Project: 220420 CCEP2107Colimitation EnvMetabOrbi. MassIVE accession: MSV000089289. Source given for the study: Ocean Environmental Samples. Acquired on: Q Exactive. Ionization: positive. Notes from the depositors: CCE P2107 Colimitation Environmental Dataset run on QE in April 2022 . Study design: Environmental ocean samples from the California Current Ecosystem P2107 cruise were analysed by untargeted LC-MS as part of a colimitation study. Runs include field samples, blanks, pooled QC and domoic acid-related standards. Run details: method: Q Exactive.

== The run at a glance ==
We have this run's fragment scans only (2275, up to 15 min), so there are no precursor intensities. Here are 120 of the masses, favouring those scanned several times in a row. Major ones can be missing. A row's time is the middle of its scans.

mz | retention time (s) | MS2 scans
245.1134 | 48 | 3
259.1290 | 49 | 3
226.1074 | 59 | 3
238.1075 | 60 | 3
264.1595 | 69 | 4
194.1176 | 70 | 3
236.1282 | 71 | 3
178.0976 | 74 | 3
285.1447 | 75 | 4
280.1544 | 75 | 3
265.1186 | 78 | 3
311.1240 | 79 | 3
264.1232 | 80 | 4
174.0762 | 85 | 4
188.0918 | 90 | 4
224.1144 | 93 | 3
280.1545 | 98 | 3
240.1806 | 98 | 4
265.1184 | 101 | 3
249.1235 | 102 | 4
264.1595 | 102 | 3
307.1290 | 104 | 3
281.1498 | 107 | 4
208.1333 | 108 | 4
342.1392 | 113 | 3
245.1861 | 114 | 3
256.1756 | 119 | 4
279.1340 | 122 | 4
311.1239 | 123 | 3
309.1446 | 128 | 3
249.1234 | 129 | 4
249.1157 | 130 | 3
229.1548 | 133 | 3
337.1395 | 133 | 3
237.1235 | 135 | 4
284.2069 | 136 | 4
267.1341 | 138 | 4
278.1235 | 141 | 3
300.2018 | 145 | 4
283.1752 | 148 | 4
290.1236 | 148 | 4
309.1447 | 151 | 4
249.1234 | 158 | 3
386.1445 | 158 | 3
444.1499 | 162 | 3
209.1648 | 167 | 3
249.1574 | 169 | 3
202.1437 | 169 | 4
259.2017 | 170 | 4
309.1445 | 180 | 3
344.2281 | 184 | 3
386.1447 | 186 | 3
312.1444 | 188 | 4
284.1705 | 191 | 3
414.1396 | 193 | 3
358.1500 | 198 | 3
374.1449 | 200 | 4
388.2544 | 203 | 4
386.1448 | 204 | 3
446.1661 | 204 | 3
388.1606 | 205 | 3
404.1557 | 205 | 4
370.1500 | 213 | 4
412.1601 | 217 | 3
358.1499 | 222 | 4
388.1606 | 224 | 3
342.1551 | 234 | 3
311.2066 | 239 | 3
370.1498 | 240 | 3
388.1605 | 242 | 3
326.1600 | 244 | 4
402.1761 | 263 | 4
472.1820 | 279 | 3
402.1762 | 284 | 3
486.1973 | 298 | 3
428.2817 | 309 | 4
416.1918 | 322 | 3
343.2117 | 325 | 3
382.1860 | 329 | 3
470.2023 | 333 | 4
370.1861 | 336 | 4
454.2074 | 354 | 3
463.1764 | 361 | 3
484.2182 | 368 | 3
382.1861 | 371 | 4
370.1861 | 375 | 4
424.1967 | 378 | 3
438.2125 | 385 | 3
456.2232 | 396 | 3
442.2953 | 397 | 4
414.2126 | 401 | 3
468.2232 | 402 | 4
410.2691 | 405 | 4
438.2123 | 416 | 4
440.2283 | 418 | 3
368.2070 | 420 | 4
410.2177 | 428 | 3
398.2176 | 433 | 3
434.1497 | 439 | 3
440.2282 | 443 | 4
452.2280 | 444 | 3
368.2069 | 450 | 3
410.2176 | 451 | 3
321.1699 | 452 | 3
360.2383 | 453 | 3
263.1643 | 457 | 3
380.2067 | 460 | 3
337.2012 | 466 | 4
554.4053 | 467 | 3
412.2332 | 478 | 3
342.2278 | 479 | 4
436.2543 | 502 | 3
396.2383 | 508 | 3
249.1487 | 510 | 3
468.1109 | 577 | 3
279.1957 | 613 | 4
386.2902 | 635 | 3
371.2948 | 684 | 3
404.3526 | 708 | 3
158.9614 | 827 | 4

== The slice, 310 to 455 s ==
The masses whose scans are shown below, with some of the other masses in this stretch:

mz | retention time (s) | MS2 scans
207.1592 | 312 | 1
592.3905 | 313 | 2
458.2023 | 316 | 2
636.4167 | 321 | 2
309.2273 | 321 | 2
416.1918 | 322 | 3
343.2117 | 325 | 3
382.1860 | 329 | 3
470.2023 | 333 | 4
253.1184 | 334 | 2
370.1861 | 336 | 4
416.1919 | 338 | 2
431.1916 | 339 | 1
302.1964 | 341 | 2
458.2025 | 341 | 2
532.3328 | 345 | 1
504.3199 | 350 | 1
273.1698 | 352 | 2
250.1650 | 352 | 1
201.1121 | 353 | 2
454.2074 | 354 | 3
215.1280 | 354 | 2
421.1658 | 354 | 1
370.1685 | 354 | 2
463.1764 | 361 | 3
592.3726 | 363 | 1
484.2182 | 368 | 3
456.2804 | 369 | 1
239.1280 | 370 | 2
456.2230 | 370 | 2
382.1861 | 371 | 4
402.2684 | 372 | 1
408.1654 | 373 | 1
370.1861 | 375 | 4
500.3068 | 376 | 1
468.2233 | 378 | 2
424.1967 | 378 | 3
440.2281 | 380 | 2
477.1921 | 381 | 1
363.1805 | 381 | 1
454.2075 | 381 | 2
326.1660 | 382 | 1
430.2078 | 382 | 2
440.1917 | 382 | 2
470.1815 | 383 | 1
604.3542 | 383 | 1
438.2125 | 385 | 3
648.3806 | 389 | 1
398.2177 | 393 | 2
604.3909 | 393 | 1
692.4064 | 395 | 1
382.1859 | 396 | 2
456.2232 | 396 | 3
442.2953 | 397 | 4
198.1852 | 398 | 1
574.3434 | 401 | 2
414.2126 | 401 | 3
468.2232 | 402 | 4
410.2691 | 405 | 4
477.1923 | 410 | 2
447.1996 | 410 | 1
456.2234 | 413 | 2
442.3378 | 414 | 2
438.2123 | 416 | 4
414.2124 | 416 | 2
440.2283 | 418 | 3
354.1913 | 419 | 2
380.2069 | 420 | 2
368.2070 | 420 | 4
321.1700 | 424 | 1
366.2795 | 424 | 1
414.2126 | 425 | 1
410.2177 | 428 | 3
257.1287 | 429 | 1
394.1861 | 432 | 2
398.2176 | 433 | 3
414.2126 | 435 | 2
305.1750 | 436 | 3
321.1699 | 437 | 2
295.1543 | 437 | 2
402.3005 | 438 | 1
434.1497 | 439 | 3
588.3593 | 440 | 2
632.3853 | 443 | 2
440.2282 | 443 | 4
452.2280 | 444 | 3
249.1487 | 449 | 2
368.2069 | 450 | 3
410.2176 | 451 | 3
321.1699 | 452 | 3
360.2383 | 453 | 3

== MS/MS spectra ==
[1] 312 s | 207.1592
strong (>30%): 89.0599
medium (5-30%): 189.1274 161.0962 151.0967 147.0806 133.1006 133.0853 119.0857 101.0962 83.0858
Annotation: [M+H]+ of C10H22O4; best candidate, uncertain: Triethylene glycol monobutyl ether, CCCCOCCOCCOCCO. Likely class: Organooxygen compounds.
Ranked candidates for C10H22O4 [M+H]+: Triethylene glycol monobutyl ether, CCCCOCCOCCOCCO: 63%; other: 37%
Peak assignments: 83.0858 C6H11+; 89.0599 C4H9O2+ (loss of C6H14O2); 101.0962 C6H13O+ (loss of C4H10O3); 119.0857 C9H11+; 133.0853 C6H13O3+ (loss of C4H10O); 151.0967 C6H15O4+ (loss of C4H8)

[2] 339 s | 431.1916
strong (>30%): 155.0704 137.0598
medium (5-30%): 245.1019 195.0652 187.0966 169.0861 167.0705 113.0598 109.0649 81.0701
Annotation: Likely formula C20H30O10 ([M+H]+, ion C20H31O10+).
Peak assignments: 81.0701 C6H9+; 109.0649 C7H9O+; 113.0598 C6H9O2+; 137.0598 C8H9O2+; 155.0704 C8H11O3+; 167.0705 C9H11O3+; 169.0861 C9H13O3+; 187.0966 C9H15O4+; 195.0652 C10H11O4+; 245.1019 C11H17O6+ (loss of C9H14O4)

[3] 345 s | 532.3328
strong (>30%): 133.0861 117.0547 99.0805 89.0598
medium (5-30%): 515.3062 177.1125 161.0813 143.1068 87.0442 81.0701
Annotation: Likely formula C23H46O12 ([M+NH4]+, ion C23H50NO12+).
Peak assignments: 81.0701 C6H9+; 87.0442 C4H7O2+; 89.0598 C4H9O2+; 99.0805 C6H11O+; 117.0547 C5H9O3+; 133.0861 C6H13O3+; 143.1068 C8H15O2+; 161.0813 C7H13O4+; 177.1125 C8H17O4+; 515.3062 C23H47O12+ (loss of NH3)

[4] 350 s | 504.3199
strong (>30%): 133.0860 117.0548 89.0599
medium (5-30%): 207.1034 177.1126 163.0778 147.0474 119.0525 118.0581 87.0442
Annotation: Low-mass fragments fit 133.0860 C6H13O3+, 117.0548 C5H9O3+, 89.0599 C4H9O2+, 87.0442 C4H7O2+. Commonly read as 133.0860 (polyethylene glycol unit), 89.0599 (polyethylene glycol unit), though other structures fit. No formula scored well. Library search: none.

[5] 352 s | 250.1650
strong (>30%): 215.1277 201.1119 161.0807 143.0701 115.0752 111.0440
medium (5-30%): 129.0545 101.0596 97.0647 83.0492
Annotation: Ion formula C11H24NO5+; adduct and structure open.
Peak assignments: 83.0492 C5H7O+; 97.0647 C6H9O+; 101.0596 C5H9O2+ (loss of C6H15NO3); 111.0440 C6H7O2+; 115.0752 C6H11O2+ (loss of C5H13NO3); 129.0545 C6H9O3+; 161.0807 C7H13O4+ (loss of C4H11NO); 201.1119 C10H17O4+; 215.1277 C11H19O4+ (loss of H2O + NH3)

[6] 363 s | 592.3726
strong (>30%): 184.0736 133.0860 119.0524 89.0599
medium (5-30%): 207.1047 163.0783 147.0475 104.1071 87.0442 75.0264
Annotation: Low-mass fragments fit 133.0860 C6H13O3+, 104.1071 C5H14NO+, 89.0599 C4H9O2+, 87.0442 C4H7O2+. Commonly read as 133.0860 (polyethylene glycol unit), 104.1071 (choline), 89.0599 (polyethylene glycol unit), though other structures fit. No formula scored well. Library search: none.

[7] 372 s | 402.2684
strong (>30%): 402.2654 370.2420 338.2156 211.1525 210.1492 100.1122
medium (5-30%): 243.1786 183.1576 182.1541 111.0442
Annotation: Mass differences fit CH4O to 370.2420. Low-mass fragments fit 111.0442 C6H7O2+, 100.1122 C6H14N+. No formula scored well. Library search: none.

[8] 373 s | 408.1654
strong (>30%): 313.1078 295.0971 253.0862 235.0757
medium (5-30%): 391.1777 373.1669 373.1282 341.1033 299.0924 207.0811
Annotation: Likely formula C20H22O8 ([M+NH4]+, ion C20H26NO8+).

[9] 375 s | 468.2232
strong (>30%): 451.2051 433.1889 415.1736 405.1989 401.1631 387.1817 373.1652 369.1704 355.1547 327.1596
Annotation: Ion formula C23H34NO9+; adduct and structure open.
Peak assignments: 327.1596 C20H23O4+; 355.1547 C21H23O5+; 369.1704 C22H25O5+; 373.1652 C21H25O6+; 387.1817 C22H27O6+; 405.1989 C18H31NO9+•

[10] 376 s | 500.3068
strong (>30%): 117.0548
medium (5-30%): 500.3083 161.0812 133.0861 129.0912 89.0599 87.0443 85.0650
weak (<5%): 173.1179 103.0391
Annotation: Tentatively C=CCOCCOCCOCCOCCOCCOCCOCCOCCOCC(=O)OC or a related isomer (C22H42O11, [M+NH4]+).
Ranked candidates for C22H42O11 [M+NH4]+: C=CCOCCOCCOCCOCCOCCOCCOCCOCCOCC(=O)OC: 27%; other: 73%
Peak assignments: 85.0650 C5H9O+; 87.0443 C4H7O2+; 89.0599 C4H9O2+; 103.0391 C4H7O3+; 117.0548 C5H9O3+; 129.0912 C7H13O2+; 133.0861 C6H13O3+; 161.0812 C7H13O4+; 173.1179 C9H17O3+; 500.3083 C22H46NO11+ (precursor)

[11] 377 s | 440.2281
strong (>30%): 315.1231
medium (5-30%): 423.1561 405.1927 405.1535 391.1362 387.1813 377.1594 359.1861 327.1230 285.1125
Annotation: Likely formula C22H30O8 ([M+NH4]+, ion C22H34NO8+). Much of the strong signal is not assigned to this ion.

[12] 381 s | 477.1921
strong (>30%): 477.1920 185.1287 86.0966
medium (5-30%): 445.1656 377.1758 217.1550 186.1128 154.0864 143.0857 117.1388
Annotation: Mass differences fit CH4O to 445.1656. Low-mass fragments fit 154.0864 C8H12NO2+, 143.0857 C11H11+, 117.1388 C6H17N2+, 86.0966 C5H12N+. Commonly read as 86.0966 (leucine or isoleucine immonium), though other structures fit. Formula candidates: C29H25N4O3+ 0.32. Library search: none.

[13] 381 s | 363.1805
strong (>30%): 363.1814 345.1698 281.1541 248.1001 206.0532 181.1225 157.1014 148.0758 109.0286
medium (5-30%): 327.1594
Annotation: Likely formula C20H26O6 ([M+H]+, ion C20H27O6+).
Peak assignments: 109.0286 C6H5O2+; 157.1014 C12H13+; 181.1225 C11H17O2+ (loss of C9H10O4); 281.1541 C19H21O2+; 327.1594 C20H23O4+ (loss of 2 H2O); 345.1698 C20H25O5+ (loss of H2O); 363.1814 C20H27O6+ (precursor)

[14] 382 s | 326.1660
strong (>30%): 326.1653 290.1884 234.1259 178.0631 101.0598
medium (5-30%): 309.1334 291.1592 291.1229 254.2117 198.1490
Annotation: Mass differences fit HCl to 290.1884. Low-mass fragments fit 101.0598 C5H9O2+. No formula scored well. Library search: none.

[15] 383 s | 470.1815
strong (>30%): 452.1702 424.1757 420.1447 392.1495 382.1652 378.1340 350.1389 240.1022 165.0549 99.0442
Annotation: Ion formula C25H28NO8+; adduct and structure open.
Peak assignments: 99.0442 C5H7O2+; 165.0549 C9H9O3+; 240.1022 C15H14NO2+; 350.1389 C21H20NO4+ (loss of C4H8O4); 378.1340 C22H20NO5+ (loss of C3H8O3); 382.1652 C22H24NO5+ (loss of C3H4O3); 392.1495 C23H22NO5+ (loss of C2H6O3); 420.1447 C24H22NO6+; 424.1757 C24H26NO6+ (loss of CH2O2); 452.1702 C25H26NO7+ (loss of H2O)

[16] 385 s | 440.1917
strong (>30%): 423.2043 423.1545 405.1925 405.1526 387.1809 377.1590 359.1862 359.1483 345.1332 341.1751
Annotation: Likely formula C21H26O9 ([M+NH4]+, ion C21H30NO9+).
Peak assignments: 345.1332 C19H21O6+; 359.1483 C20H23O6+; 377.1590 C20H25O7+ (loss of CH5NO2)

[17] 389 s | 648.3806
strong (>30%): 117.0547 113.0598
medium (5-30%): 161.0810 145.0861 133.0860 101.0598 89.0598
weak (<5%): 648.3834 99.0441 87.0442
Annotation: Likely formula C28H54O15 ([M+NH4]+, ion C28H58NO15+). Likely class: Carboxylic acids and derivatives.
Ranked candidates for C28H54O15 [M+NH4]+: CCOC(=O)CCOCCOCCOCCOCCOCCOCCOCCOCCOCCOCCOCC(=O)OC: 11%; COC(=O)CCOCCOCCOCCOCCOCCOCCOCCOCCOCCOCCOCCC(=O)OC: 7%; COC(=O)COCCOCCOCCOCCOCCOCCOCCOCCOCCOCCOCCOCC1CO1 (in silico): 6%; CCOC(=O)CCOCCOCCOCCOCCOCCOCCOCCOCCOCCOCCOCCC(=O)O: 4%; other: 72%
Peak assignments: 89.0598 C4H9O2+; 101.0598 C5H9O2+; 113.0598 C6H9O2+; 117.0547 C5H9O3+; 133.0860 C6H13O3+; 145.0861 C7H13O3+; 161.0810 C7H13O4+; 648.3834 C28H58NO15+ (precursor)

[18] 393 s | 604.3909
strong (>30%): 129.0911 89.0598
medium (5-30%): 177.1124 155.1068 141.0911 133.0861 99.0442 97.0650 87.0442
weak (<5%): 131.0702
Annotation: Likely formula C27H54O13 ([M+NH4]+, ion C27H58NO13+).
Peak assignments: 87.0442 C4H7O2+; 89.0598 C4H9O2+; 97.0650 C6H9O+; 99.0442 C5H7O2+; 129.0911 C7H13O2+; 133.0861 C6H13O3+; 141.0911 C8H13O2+; 155.1068 C9H15O2+; 177.1124 C8H17O4+

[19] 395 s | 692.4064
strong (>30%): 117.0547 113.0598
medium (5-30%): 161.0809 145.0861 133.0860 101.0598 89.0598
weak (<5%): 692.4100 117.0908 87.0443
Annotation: Ion C30H62NO16+; neutral C30H58O16, RDBE 2; structure open.
Peak assignments: 89.0598 C4H9O2+; 101.0598 C5H9O2+; 113.0598 C6H9O2+; 117.0547 C5H9O3+; 133.0860 C6H13O3+; 145.0861 C7H13O3+; 161.0809 C7H13O4+; 692.4100 C30H62NO16+ (precursor)

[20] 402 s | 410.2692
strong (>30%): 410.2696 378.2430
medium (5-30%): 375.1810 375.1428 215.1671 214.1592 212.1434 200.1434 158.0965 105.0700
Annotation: Tentatively COC(=O)C=C1CCC2C3CC=C4C=C(N5CCCC5)CCC4(C)C3C(=O)CC12C or a related isomer (C26H35NO3, [M+H]+).
Ranked candidates for C26H35NO3 [M+H]+: COC(=O)C=C1CCC2C3CC=C4C=C(N5CCCC5)CCC4(C)C3C(=O)CC12C: 16%; other: 84%
Peak assignments: 105.0700 C8H9+; 158.0965 C11H12N+; 200.1434 C14H18N+; 212.1434 C15H18N+ (loss of C11H18O3); 214.1592 C15H20N+ (loss of C11H16O3); 215.1671 C15H21N+•; 378.2430 C25H32NO2+ (loss of CH4O); 410.2696 C26H36NO3+ (precursor)

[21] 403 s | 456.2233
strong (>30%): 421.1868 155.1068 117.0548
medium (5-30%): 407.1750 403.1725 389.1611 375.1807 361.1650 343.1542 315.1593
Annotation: Likely formula C22H30O9 ([M+NH4]+, ion C22H34NO9+).
Peak assignments: 117.0548 C5H9O3+; 155.1068 C9H15O2+; 315.1593 C19H23O4+; 343.1542 C20H23O5+; 361.1650 C20H25O6+; 375.1807 C21H27O6+; 421.1868 C22H29O8+ (loss of H2O + NH3)

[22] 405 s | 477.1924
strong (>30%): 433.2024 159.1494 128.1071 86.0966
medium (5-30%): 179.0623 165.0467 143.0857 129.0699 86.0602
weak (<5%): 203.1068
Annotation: Mass differences fit CO2 to 433.2024. Low-mass fragments fit 159.1494 C8H19N2O+, 143.0857 C11H11+, 129.0699 C10H9+, 128.1071 C7H14NO+, 86.0966 C5H12N+, 86.0602 C4H8NO+. Commonly read as 86.0966 (leucine or isoleucine immonium), though other structures fit. No formula scored well. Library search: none.

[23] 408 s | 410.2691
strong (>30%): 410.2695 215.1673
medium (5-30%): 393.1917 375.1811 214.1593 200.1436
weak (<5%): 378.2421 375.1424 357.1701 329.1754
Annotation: Tentatively COC(=O)C=C1CCC2C3CC=C4C=C(N5CCCC5)CCC4(C)C3C(=O)CC12C or a related isomer (C26H35NO3, [M+H]+).
Ranked candidates for C26H35NO3 [M+H]+: COC(=O)C=C1CCC2C3CC=C4C=C(N5CCCC5)CCC4(C)C3C(=O)CC12C: 16%; other: 84%
Peak assignments: 200.1436 C14H18N+; 214.1593 C15H20N+ (loss of C11H16O3); 215.1673 C15H21N+•; 378.2421 C25H32NO2+ (loss of CH4O); 410.2695 C26H36NO3+ (precursor)

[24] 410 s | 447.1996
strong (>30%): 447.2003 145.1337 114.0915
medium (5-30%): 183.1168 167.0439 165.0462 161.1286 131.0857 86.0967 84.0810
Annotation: Ion C23H26F3N4O2+; neutral C23H25F3N4O2, RDBE 12; structure open.
Peak assignments: 84.0810 C5H10N+; 86.0967 C5H12N+; 114.0915 C6H12NO+; 131.0857 C10H11+; 145.1337 C7H17N2O+; 161.1286 C7H17N2O2+; 183.1168 C14H15+; 447.2003 C23H26F3N4O2+ (precursor)

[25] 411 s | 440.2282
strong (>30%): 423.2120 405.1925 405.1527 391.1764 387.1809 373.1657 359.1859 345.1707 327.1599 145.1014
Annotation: Likely formula C22H30O8 ([M+NH4]+, ion C22H34NO8+).
Peak assignments: 145.1014 C11H13+; 327.1599 C20H23O4+; 345.1707 C20H25O5+; 359.1859 C21H27O5+; 373.1657 C21H25O6+; 387.1809 C22H27O6+ (loss of 2 H2O + NH3); 391.1764 C21H27O7+

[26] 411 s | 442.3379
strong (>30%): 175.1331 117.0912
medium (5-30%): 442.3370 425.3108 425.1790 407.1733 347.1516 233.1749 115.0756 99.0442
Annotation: [M+NH4]+ of C21H44O8; best candidate, uncertain: PPG (7), CC(O)COC(C)COC(C)COC(C)COC(C)COC(C)COC(C)CO. Likely class: Organooxygen compounds.
Ranked candidates for C21H44O8 [M+NH4]+: PPG (7), CC(O)COC(C)COC(C)COC(C)COC(C)COC(C)COC(C)CO: 69%; CC(O)COCC(C)OCC(C)OCC(C)OCC(C)OCC(C)OCC(C)O: 4%; other: 27%
Peak assignments: 99.0442 C5H7O2+; 115.0756 C6H11O2+; 117.0912 C6H13O2+; 175.1331 C9H19O3+; 233.1749 C12H25O4+; 425.3108 C21H45O8+ (loss of NH3); 442.3370 C21H48NO8+ (precursor)

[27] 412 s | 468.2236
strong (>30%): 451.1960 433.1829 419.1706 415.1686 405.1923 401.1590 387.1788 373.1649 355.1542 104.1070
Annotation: Low-mass fragments fit 104.1070 C5H14NO+. Commonly read as 104.1070 (choline), though other structures fit. No formula scored well. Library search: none.

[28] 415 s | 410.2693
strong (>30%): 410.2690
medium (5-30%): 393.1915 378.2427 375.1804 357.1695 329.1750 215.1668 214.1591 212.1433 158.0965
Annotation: Ion formula probably C26H36NO3+.
Peak assignments: 158.0965 C11H12N+; 212.1433 C15H18N+ (loss of C11H18O3); 214.1591 C15H20N+ (loss of C11H16O3); 215.1668 C15H21N+•; 378.2427 C25H32NO2+ (loss of CH4O); 410.2690 C26H36NO3+ (precursor)

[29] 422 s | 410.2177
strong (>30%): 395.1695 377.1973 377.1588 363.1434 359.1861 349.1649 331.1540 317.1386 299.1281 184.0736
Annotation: Formula candidates: C21H32NO7+ 0.50. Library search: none.

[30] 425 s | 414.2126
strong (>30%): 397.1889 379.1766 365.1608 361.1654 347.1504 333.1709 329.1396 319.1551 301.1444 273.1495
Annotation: Mass differences fit H2O + NH3 to 379.1766. No formula scored well. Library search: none.

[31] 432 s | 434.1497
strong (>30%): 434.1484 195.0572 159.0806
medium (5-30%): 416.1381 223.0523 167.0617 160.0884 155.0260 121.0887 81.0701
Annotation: Formula candidates: C18H30NO7P2+ 0.54. The first would be C18H29NO7P2 as [M+H]+. Assuming C18H30NO7P2+: assigned product ions: 416.1381 C18H28NO6P2+, 223.0523 C11H12O3P+, 159.0806 C11H11O+, 81.0701 C6H9+. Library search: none.

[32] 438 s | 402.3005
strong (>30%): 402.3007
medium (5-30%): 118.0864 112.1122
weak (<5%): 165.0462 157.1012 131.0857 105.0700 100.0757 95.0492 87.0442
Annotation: Ion formula C25H40NO3+; adduct and structure open.
Peak assignments: 87.0442 C4H7O2+; 95.0492 C6H7O+; 100.0757 C5H10NO+; 105.0700 C8H9+; 112.1122 C7H14N+; 118.0864 C5H12NO2+; 131.0857 C10H11+; 157.1012 C12H13+; 402.3007 C25H40NO3+ (precursor)

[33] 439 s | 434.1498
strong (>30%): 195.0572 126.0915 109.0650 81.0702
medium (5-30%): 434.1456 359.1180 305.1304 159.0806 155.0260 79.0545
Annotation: Mass differences fit C2H5NO2 to 359.1180. Low-mass fragments fit 126.0915 C7H12NO+, 109.0650 C7H9O+, 81.0702 C6H9+, 79.0545 C6H7+. No formula scored well. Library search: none.

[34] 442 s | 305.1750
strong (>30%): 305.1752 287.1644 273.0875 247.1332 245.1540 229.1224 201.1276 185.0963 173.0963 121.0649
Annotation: Ion formula C18H25O4+; adduct and structure open.
Peak assignments: 121.0649 C8H9O+ (loss of C10H16O3); 173.0963 C12H13O+ (loss of C6H12O3); 185.0963 C13H13O+ (loss of C5H12O3); 201.1276 C14H17O+ (loss of C4H8O3); 229.1224 C15H17O2+ (loss of C3H8O2); 245.1540 C16H21O2+ (loss of C2H4O2); 247.1332 C15H19O3+ (loss of C3H6O); 287.1644 C18H23O3+ (loss of H2O); 305.1752 C18H25O4+ (precursor)

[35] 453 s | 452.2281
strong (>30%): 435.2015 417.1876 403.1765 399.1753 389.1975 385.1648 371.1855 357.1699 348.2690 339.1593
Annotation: Ion formula C23H34NO8+; adduct and structure open.
Peak assignments: 339.1593 C21H23O4+; 357.1699 C21H25O5+; 371.1855 C22H27O5+; 385.1648 C22H25O6+; 403.1765 C22H27O7+; 435.2015 C23H31O8+ (loss of NH3)

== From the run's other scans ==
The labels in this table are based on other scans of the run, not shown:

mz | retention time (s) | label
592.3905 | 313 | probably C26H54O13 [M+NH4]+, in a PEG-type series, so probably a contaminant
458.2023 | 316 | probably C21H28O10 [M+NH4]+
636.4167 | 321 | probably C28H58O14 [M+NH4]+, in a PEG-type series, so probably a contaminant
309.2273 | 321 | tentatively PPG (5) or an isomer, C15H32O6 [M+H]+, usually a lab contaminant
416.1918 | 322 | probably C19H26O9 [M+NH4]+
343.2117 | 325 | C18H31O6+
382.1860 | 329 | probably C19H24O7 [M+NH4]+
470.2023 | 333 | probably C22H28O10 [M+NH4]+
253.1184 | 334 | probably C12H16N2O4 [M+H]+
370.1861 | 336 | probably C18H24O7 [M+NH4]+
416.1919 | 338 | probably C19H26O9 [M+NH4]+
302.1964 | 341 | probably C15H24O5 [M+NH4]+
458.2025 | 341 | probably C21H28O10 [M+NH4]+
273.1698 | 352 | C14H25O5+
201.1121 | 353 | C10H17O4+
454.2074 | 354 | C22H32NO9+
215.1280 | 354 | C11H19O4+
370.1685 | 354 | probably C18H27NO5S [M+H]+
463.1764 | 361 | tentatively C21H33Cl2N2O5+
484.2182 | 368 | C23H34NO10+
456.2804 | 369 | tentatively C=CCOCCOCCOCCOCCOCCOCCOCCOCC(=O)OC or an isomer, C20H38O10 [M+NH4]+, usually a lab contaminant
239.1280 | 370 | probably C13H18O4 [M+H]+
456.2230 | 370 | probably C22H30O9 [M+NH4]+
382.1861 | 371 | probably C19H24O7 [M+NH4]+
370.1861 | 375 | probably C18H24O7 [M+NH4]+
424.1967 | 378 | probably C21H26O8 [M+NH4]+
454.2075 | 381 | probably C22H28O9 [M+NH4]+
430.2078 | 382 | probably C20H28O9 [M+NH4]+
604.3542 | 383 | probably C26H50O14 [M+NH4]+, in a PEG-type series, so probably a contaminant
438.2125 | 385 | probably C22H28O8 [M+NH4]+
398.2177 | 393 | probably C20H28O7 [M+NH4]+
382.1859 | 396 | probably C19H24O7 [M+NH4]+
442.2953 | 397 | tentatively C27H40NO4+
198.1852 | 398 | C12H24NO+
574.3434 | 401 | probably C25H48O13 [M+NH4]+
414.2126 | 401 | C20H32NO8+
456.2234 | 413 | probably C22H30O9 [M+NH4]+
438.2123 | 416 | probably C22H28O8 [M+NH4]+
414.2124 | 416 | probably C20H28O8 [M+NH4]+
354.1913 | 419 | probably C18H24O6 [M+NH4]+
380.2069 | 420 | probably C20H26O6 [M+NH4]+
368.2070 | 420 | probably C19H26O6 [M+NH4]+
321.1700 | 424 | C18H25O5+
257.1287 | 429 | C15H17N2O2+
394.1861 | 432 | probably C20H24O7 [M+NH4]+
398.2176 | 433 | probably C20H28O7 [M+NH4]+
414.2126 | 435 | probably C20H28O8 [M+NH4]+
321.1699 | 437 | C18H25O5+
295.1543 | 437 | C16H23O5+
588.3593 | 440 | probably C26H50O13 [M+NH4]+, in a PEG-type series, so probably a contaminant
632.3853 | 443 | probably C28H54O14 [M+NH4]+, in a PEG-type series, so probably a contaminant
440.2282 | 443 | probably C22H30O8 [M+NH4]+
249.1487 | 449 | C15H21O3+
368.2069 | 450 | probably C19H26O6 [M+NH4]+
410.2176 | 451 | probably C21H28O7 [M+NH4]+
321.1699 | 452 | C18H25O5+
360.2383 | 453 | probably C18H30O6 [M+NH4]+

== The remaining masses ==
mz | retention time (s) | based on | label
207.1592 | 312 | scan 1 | tentatively Triethylene glycol monobutyl ether, C10H22O4 [M+H]+, usually a lab contaminant
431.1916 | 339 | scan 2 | probably C20H30O10 [M+H]+
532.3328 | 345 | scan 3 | probably C23H46O12 [M+NH4]+, in a PEG-type series, so probably a contaminant
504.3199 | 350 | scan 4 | unknown
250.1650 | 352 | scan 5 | C11H24NO5+
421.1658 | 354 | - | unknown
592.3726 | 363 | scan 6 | unknown
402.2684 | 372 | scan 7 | unknown
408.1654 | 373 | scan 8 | probably C20H22O8 [M+NH4]+
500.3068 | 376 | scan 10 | tentatively C=CCOCCOCCOCCOCCOCCOCCOCCOCCOCC(=O)OC or an isomer, C22H42O11 [M+NH4]+, usually a lab contaminant
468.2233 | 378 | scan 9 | C23H34NO9+
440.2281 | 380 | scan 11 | probably C22H30O8 [M+NH4]+ (the spectrum may be mixed)
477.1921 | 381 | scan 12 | unknown
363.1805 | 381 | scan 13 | probably C20H26O6 [M+H]+
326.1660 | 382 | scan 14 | unknown
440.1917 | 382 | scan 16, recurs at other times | probably C21H26O9 [M+NH4]+ (perhaps background, or a peak's tail)
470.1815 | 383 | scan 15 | C25H28NO8+
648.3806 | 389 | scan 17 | probably C28H54O15 [M+NH4]+, in a PEG-type series, so probably a contaminant
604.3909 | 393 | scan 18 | probably C27H54O13 [M+NH4]+, in a PEG-type series, so probably a contaminant
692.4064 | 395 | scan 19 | C30H62NO16+, in a PEG-type series, so probably a contaminant
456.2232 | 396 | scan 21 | probably C22H30O9 [M+NH4]+
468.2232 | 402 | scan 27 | unknown
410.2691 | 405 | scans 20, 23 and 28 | tentatively COC(=O)C=C1CCC2C3CC=C4C=C(N5CCCC5)CCC4(C)C3C(=O)CC12C or an isomer, C26H35NO3 [M+H]+
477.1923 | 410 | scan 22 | unknown
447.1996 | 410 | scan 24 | C23H26F3N4O2+
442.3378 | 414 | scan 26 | tentatively PPG (7), C21H44O8 [M+NH4]+, usually a lab contaminant
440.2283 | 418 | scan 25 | probably C22H30O8 [M+NH4]+
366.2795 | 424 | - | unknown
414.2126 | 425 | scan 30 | unknown
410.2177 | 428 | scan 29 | unknown
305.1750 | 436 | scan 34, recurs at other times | C18H25O4+ (perhaps background, or a peak's tail)
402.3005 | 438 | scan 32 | C25H40NO3+
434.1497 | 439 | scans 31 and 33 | unknown
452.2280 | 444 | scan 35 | C23H34NO8+